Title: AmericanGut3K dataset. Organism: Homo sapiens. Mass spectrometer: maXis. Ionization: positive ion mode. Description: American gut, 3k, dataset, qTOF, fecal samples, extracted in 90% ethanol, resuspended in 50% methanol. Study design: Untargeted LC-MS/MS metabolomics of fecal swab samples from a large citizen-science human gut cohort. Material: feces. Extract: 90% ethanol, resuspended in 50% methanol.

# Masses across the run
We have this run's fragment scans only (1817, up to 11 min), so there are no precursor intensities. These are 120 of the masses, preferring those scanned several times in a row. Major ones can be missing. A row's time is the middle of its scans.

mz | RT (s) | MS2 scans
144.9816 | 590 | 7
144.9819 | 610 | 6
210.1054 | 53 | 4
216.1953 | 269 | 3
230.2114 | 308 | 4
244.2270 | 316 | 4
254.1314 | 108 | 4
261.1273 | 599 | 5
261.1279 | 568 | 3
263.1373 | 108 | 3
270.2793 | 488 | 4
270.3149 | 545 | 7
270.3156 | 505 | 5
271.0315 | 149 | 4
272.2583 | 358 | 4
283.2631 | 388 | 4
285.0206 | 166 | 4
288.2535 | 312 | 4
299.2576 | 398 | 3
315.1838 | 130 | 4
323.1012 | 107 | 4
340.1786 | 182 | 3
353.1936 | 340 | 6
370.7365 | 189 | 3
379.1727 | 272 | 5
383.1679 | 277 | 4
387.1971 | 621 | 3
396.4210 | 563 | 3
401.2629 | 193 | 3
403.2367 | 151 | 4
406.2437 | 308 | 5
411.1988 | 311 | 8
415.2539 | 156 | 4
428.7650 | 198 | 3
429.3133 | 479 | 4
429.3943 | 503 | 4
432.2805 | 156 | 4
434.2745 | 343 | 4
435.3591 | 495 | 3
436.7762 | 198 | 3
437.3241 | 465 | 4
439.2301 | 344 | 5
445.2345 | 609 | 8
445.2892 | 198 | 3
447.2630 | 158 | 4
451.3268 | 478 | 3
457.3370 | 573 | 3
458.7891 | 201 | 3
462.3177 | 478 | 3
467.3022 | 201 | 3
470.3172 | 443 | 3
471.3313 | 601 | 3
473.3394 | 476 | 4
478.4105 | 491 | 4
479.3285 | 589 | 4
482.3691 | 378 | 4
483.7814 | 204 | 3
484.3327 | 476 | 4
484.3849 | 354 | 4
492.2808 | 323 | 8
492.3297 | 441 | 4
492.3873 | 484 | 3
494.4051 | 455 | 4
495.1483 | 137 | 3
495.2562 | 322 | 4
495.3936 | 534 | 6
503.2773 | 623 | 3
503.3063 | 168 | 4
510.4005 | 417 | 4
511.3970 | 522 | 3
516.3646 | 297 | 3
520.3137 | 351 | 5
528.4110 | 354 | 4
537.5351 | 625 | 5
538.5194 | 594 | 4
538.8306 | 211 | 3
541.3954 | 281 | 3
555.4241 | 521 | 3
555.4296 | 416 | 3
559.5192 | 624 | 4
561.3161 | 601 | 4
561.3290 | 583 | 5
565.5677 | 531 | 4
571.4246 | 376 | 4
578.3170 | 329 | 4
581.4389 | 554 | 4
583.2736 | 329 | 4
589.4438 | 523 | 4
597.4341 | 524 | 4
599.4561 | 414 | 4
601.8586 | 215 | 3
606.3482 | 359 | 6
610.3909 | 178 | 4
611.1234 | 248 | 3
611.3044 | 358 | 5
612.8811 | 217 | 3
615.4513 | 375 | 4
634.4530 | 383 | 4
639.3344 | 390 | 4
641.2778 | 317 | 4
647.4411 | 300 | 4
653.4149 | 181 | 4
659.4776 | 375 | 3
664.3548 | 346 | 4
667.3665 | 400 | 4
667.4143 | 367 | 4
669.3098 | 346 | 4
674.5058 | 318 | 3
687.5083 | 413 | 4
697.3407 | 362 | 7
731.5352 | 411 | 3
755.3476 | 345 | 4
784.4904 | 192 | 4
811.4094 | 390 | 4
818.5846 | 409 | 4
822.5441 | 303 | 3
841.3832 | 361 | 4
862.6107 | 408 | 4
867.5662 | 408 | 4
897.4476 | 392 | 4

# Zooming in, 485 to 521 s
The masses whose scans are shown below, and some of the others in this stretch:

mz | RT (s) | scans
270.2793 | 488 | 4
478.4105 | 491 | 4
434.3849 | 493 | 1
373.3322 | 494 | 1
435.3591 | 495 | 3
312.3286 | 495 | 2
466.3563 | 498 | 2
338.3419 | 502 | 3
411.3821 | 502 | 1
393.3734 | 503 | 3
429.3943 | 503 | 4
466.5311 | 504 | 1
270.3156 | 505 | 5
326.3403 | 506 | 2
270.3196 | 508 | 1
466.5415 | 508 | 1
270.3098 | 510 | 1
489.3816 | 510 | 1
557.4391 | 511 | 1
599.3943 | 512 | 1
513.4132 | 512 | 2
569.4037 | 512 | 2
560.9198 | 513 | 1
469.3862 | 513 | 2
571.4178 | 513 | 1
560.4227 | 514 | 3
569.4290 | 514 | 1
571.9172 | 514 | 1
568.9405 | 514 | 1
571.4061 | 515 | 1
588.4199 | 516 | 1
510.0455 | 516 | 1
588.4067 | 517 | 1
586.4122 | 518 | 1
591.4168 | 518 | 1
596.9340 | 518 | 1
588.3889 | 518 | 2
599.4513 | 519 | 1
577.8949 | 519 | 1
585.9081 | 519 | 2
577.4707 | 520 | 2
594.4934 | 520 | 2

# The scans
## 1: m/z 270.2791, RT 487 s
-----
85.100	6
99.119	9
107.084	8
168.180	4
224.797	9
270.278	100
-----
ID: Tentative composition C17H36NO+. This scan alone may not settle the call.

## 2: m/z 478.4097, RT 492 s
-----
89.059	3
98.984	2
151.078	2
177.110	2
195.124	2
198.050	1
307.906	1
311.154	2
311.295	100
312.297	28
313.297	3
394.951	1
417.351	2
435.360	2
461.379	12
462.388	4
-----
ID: Composition C26H56NO6+; not identified further. Some main peaks are unassigned, so the spectrum may be mixed.

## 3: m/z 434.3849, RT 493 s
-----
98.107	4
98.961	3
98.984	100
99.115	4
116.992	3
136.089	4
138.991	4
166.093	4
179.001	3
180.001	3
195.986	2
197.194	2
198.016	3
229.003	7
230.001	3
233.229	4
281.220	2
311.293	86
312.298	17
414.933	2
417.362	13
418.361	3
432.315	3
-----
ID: Composition C24H52NO5+; not identified further. Some main peaks are unassigned, so the spectrum may be mixed.

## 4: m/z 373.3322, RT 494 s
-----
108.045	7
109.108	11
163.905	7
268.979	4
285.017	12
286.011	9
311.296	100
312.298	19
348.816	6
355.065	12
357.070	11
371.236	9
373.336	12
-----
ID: Ion C22H45O4+, likely [M+H]+ of C22H44O4; structure open. This scan alone may not settle the call. (p = 0.78).
Possible structures for C22H44O4 [M+H]+ (probability):
2-(2-hydroxyethoxy)ethyl octadecanoate, CCCCCCCCCCCCCCCCCC(=O)OCCOCCO: 30%
2-(2-hydroxyethoxy)ethyl 16-methylheptadecanoate, CC(C)CCCCCCCCCCCCCCC(=O)OCCOCCO: 8%
2-(2-hydroxyethoxy)ethyl 2-octyldecanoate, CCCCCCCCC(CCCCCCCC)C(=O)OCCOCCO: 4%
none of these: 58%
Fragment ions:
311.296 = C20H39O2+ loss of C2H6O2

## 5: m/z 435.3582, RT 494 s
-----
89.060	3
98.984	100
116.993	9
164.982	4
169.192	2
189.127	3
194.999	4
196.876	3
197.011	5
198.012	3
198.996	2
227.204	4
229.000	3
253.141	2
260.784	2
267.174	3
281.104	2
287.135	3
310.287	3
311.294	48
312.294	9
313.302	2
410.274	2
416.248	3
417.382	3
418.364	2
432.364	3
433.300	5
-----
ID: [M+H]+ of C24H51O4P; best candidate, uncertain: Tris(2-ethylhexyl)phosphate, CCCCC(CC)COP(=O)(OCC(CC)CCCC)OCC(CC)CCCC. (p = 0.61). Class: Organic phosphoric acids and derivatives. This scan alone may not settle the call.
Possible structures for C24H51O4P [M+H]+ (probability):
Tris(2-ethylhexyl)phosphate, CCCCC(CC)COP(=O)(OCC(CC)CCCC)OCC(CC)CCCC: 61%
dodecyl dihexyl phosphate, CCCCCCCCCCCCOP(=O)(OCCCCCC)OCCCCCC: 7%
trioctyl phosphate, CCCCCCCCOP(=O)(OCCCCCCCC)OCCCCCCCC: 5%
didodecyl hydrogen phosphate, CCCCCCCCCCCCOP(=O)(O)OCCCCCCCCCCCC: 3%
none of these: 24%
Fragment ions:
98.984 = H4O4P+

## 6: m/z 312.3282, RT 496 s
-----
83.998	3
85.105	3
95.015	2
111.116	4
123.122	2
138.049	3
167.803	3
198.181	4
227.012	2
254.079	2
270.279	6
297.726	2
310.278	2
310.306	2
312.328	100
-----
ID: Tentative composition C20H42NO+. This scan alone may not settle the call.

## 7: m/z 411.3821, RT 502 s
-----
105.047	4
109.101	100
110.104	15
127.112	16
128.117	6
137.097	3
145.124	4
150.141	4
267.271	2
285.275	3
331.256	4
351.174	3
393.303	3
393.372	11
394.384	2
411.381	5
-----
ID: Composition C26H51O3+; not identified further. This scan alone may not settle the call. (p = 0.91).
Fragment ions:
109.101 = C8H13+
127.112 = C8H15O+
393.372 = C26H49O2+ loss of H2O
411.381 = C26H51O3+ (precursor)

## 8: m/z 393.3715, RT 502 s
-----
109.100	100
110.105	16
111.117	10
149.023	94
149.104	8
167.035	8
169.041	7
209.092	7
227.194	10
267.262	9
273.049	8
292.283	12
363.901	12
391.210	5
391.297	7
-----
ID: Composition C26H49O2+; not identified further. This scan alone may not settle the call. Some main peaks are unassigned, so the spectrum may be mixed.

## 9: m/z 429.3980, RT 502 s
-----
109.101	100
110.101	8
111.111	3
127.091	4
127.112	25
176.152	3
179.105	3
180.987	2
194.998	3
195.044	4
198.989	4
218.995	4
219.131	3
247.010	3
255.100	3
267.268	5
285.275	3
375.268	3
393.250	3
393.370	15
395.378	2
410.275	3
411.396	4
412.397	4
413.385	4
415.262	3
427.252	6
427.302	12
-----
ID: Fragments with one fitting formula: 127.112 C8H15O+, 109.101 C8H13+.

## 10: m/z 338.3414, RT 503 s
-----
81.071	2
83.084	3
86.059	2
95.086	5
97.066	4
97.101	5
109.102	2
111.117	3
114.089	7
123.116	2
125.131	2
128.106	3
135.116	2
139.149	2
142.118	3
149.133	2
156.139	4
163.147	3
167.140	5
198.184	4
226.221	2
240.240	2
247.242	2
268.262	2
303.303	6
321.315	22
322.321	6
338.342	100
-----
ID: A weak lead: FA 22:1 amide, C22H43NO, [M+H]+. (p = 0.55).
Fragment ions:
81.071 = C6H9+
95.086 = C7H11+
97.101 = C7H13+
111.117 = C8H15+
123.116 = C9H15+
135.116 = C10H15+
139.149 = C10H19+
149.133 = C11H17+
163.147 = C12H19+
198.184 = C12H24NO+
268.262 = C17H34NO+ loss of C5H10
303.303 = C22H39+ loss of H2O + NH3
321.315 = C22H41O+ loss of NH3
338.342 = C22H44NO+ (precursor)

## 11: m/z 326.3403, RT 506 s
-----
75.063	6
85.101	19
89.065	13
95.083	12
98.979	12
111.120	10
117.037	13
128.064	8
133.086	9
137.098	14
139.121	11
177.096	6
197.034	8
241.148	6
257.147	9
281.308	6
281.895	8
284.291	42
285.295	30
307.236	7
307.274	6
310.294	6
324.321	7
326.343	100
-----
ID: Composition C21H44NO+; not identified further. This scan alone may not settle the call.

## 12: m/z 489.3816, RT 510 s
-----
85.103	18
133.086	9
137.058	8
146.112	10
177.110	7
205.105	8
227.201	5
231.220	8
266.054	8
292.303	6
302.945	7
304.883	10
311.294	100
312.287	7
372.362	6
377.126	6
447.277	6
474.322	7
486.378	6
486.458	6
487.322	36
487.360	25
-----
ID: Tentative composition C27H53O7+. This scan alone may not settle the call. (p = 0.88).
Fragment ions:
227.201 = C14H27O2+
311.294 = C20H39O2+

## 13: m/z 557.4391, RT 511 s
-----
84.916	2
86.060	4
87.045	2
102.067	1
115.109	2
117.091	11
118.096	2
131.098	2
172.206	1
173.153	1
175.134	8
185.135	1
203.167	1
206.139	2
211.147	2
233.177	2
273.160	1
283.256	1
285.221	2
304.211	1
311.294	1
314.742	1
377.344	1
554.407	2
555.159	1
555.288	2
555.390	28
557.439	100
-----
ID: Tentative composition C30H62NaO7+. Another ion of the same compound would help confirm this.

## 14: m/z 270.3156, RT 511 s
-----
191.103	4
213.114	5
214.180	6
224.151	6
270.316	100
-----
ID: Composition C18H40N+; not identified further.

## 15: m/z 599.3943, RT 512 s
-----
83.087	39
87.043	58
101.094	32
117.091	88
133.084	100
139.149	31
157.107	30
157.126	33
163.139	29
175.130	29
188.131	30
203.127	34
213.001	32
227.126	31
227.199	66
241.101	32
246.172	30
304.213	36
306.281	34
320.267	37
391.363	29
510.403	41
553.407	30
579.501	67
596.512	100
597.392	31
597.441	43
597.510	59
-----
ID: Tentative composition C36H55O7+. This scan alone may not settle the call.

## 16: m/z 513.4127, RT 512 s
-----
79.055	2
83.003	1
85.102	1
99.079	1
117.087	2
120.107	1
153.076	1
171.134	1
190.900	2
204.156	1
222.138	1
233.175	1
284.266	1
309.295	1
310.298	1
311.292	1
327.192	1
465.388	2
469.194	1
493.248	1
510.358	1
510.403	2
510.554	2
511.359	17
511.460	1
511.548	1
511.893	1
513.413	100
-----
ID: Tentative composition C28H58NaO6+. Another ion of the same compound would help confirm this.

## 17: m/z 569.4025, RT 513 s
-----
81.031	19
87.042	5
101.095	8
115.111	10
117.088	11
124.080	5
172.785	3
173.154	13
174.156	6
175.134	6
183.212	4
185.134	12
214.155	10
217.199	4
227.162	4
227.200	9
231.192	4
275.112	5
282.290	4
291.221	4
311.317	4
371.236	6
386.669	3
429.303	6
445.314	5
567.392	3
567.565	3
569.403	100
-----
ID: Tentative composition C30H58NaO8+. This scan alone may not settle the call.

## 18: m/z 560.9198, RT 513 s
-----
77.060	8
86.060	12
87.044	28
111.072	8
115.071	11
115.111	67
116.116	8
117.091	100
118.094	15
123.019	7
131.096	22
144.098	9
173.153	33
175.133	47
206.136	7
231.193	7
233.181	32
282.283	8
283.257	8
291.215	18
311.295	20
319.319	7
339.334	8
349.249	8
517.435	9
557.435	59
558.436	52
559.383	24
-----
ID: Fragments with one fitting formula: 117.091 C6H13O2+, 87.044 C4H7O2+, 86.060 C4H8NO+, 77.060 C3H9O2+.

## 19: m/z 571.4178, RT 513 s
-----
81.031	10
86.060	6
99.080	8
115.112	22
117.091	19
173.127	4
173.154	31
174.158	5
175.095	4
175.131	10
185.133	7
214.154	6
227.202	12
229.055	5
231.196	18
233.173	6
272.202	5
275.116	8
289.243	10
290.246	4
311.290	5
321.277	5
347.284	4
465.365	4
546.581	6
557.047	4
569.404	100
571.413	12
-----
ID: Fragments with one fitting formula: 117.091 C6H13O2+, 115.112 C7H15O+, 86.060 C4H8NO+.

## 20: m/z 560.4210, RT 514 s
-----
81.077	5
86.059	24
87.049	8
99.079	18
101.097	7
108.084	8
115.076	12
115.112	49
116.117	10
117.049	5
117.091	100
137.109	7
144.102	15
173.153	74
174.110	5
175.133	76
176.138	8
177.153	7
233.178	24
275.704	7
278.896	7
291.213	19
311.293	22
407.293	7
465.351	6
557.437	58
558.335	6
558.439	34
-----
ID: Fragments with one fitting formula: 144.102 C7H14NO2+, 115.112 C7H15O+, 101.097 C6H13O+, 86.059 C4H8NO+.

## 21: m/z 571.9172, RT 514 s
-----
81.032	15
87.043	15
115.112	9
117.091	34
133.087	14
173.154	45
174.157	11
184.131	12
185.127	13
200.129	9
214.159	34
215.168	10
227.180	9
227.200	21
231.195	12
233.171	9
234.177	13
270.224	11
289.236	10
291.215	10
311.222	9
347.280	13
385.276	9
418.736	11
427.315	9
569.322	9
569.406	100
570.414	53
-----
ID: Fragments with one fitting formula: 173.154 C10H21O2+, 117.091 C6H13O2+, 115.112 C7H15O+, 87.043 C4H7O2+.

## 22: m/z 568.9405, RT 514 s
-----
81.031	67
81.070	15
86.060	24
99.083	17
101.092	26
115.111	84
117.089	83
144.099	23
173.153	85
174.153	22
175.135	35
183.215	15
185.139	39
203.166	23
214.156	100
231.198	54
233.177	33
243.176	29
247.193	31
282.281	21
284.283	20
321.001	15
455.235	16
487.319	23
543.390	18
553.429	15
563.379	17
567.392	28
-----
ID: Fragments with one fitting formula: 86.060 C4H8NO+, 81.070 C6H9+.

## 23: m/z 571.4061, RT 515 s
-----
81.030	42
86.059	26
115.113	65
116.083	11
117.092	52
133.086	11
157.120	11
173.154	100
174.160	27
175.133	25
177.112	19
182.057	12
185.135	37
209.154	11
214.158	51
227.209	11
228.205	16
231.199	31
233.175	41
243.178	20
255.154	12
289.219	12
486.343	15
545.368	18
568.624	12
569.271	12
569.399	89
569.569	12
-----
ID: Fragments with one fitting formula: 173.154 C10H21O2+, 117.092 C6H13O2+, 115.113 C7H15O+, 86.059 C4H8NO+.

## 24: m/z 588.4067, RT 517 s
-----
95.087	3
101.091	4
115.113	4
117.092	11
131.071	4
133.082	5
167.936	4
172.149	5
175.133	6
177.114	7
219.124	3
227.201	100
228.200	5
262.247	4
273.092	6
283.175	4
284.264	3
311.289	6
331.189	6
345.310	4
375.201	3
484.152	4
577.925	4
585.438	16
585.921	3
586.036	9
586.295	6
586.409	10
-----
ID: Tentative composition C31H58NO9+. This scan alone may not settle the call. (p = 0.64).
Fragment ions:
175.133 = C9H19O3+
227.201 = C14H27O2+

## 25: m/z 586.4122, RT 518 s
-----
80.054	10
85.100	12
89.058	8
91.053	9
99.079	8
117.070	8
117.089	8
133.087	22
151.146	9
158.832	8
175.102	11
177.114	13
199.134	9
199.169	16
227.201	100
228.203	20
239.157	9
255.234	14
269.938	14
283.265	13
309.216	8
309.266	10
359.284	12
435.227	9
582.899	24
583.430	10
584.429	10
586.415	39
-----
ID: Fragments with one fitting formula: 117.070 C9H9+, 85.100 C6H13+.

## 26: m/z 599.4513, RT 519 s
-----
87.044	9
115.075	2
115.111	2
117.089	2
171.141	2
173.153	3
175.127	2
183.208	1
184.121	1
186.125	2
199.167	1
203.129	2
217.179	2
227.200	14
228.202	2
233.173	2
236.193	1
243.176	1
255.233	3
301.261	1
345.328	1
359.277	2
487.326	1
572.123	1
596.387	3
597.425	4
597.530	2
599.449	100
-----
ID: Tentative composition C34H63O8+. This scan alone may not settle the call. (p = 0.78).
Fragment ions:
87.044 = C4H7O2+
115.075 = C6H11O2+
115.111 = C7H15O+
173.153 = C10H21O2+
217.179 = C12H25O3+
227.200 = C14H27O2+
233.173 = C12H25O4+
359.277 = C20H39O5+
487.326 = C26H47O8+
599.449 = C34H63O8+ (precursor)

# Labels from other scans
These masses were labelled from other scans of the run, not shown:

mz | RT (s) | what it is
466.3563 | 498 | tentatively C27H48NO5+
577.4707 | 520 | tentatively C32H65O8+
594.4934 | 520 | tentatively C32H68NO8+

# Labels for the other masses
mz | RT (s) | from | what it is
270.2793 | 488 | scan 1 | tentatively C17H36NO+
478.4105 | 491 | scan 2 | probably C26H56NO6+ (the spectrum may be mixed)
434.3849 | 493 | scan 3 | probably C24H52NO5+ (the spectrum may be mixed)
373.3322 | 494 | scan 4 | probably C22H44O4 [M+H]+
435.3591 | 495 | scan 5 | tentatively Tris(2-ethylhexyl)phosphate, C24H51O4P [M+H]+, usually a lab contaminant
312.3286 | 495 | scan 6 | tentatively C20H42NO+
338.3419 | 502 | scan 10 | tentatively FA 22:1 amide, C22H43NO [M+H]+, usually a lab contaminant
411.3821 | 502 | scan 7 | probably C26H51O3+
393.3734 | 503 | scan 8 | probably C26H49O2+ (the spectrum may be mixed)
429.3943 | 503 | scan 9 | not assigned
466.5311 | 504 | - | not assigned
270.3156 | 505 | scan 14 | probably C18H40N+
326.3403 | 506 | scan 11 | probably C21H44NO+
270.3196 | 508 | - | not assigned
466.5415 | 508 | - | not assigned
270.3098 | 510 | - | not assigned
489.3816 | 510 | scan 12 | tentatively C27H53O7+
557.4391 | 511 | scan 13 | tentatively C30H62NaO7+
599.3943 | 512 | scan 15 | tentatively C36H55O7+
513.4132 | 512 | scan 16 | tentatively C28H58NaO6+
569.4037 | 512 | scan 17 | tentatively C30H58NaO8+
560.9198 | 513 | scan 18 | not assigned
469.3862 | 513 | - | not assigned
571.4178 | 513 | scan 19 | not assigned
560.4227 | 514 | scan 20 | not assigned
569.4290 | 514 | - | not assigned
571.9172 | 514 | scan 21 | not assigned
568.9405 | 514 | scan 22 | not assigned
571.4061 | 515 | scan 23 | not assigned
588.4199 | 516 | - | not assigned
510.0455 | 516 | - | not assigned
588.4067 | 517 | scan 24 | tentatively C31H58NO9+
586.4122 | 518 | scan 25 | not assigned
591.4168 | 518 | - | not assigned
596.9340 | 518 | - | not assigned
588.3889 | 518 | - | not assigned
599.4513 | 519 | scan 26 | tentatively C34H63O8+
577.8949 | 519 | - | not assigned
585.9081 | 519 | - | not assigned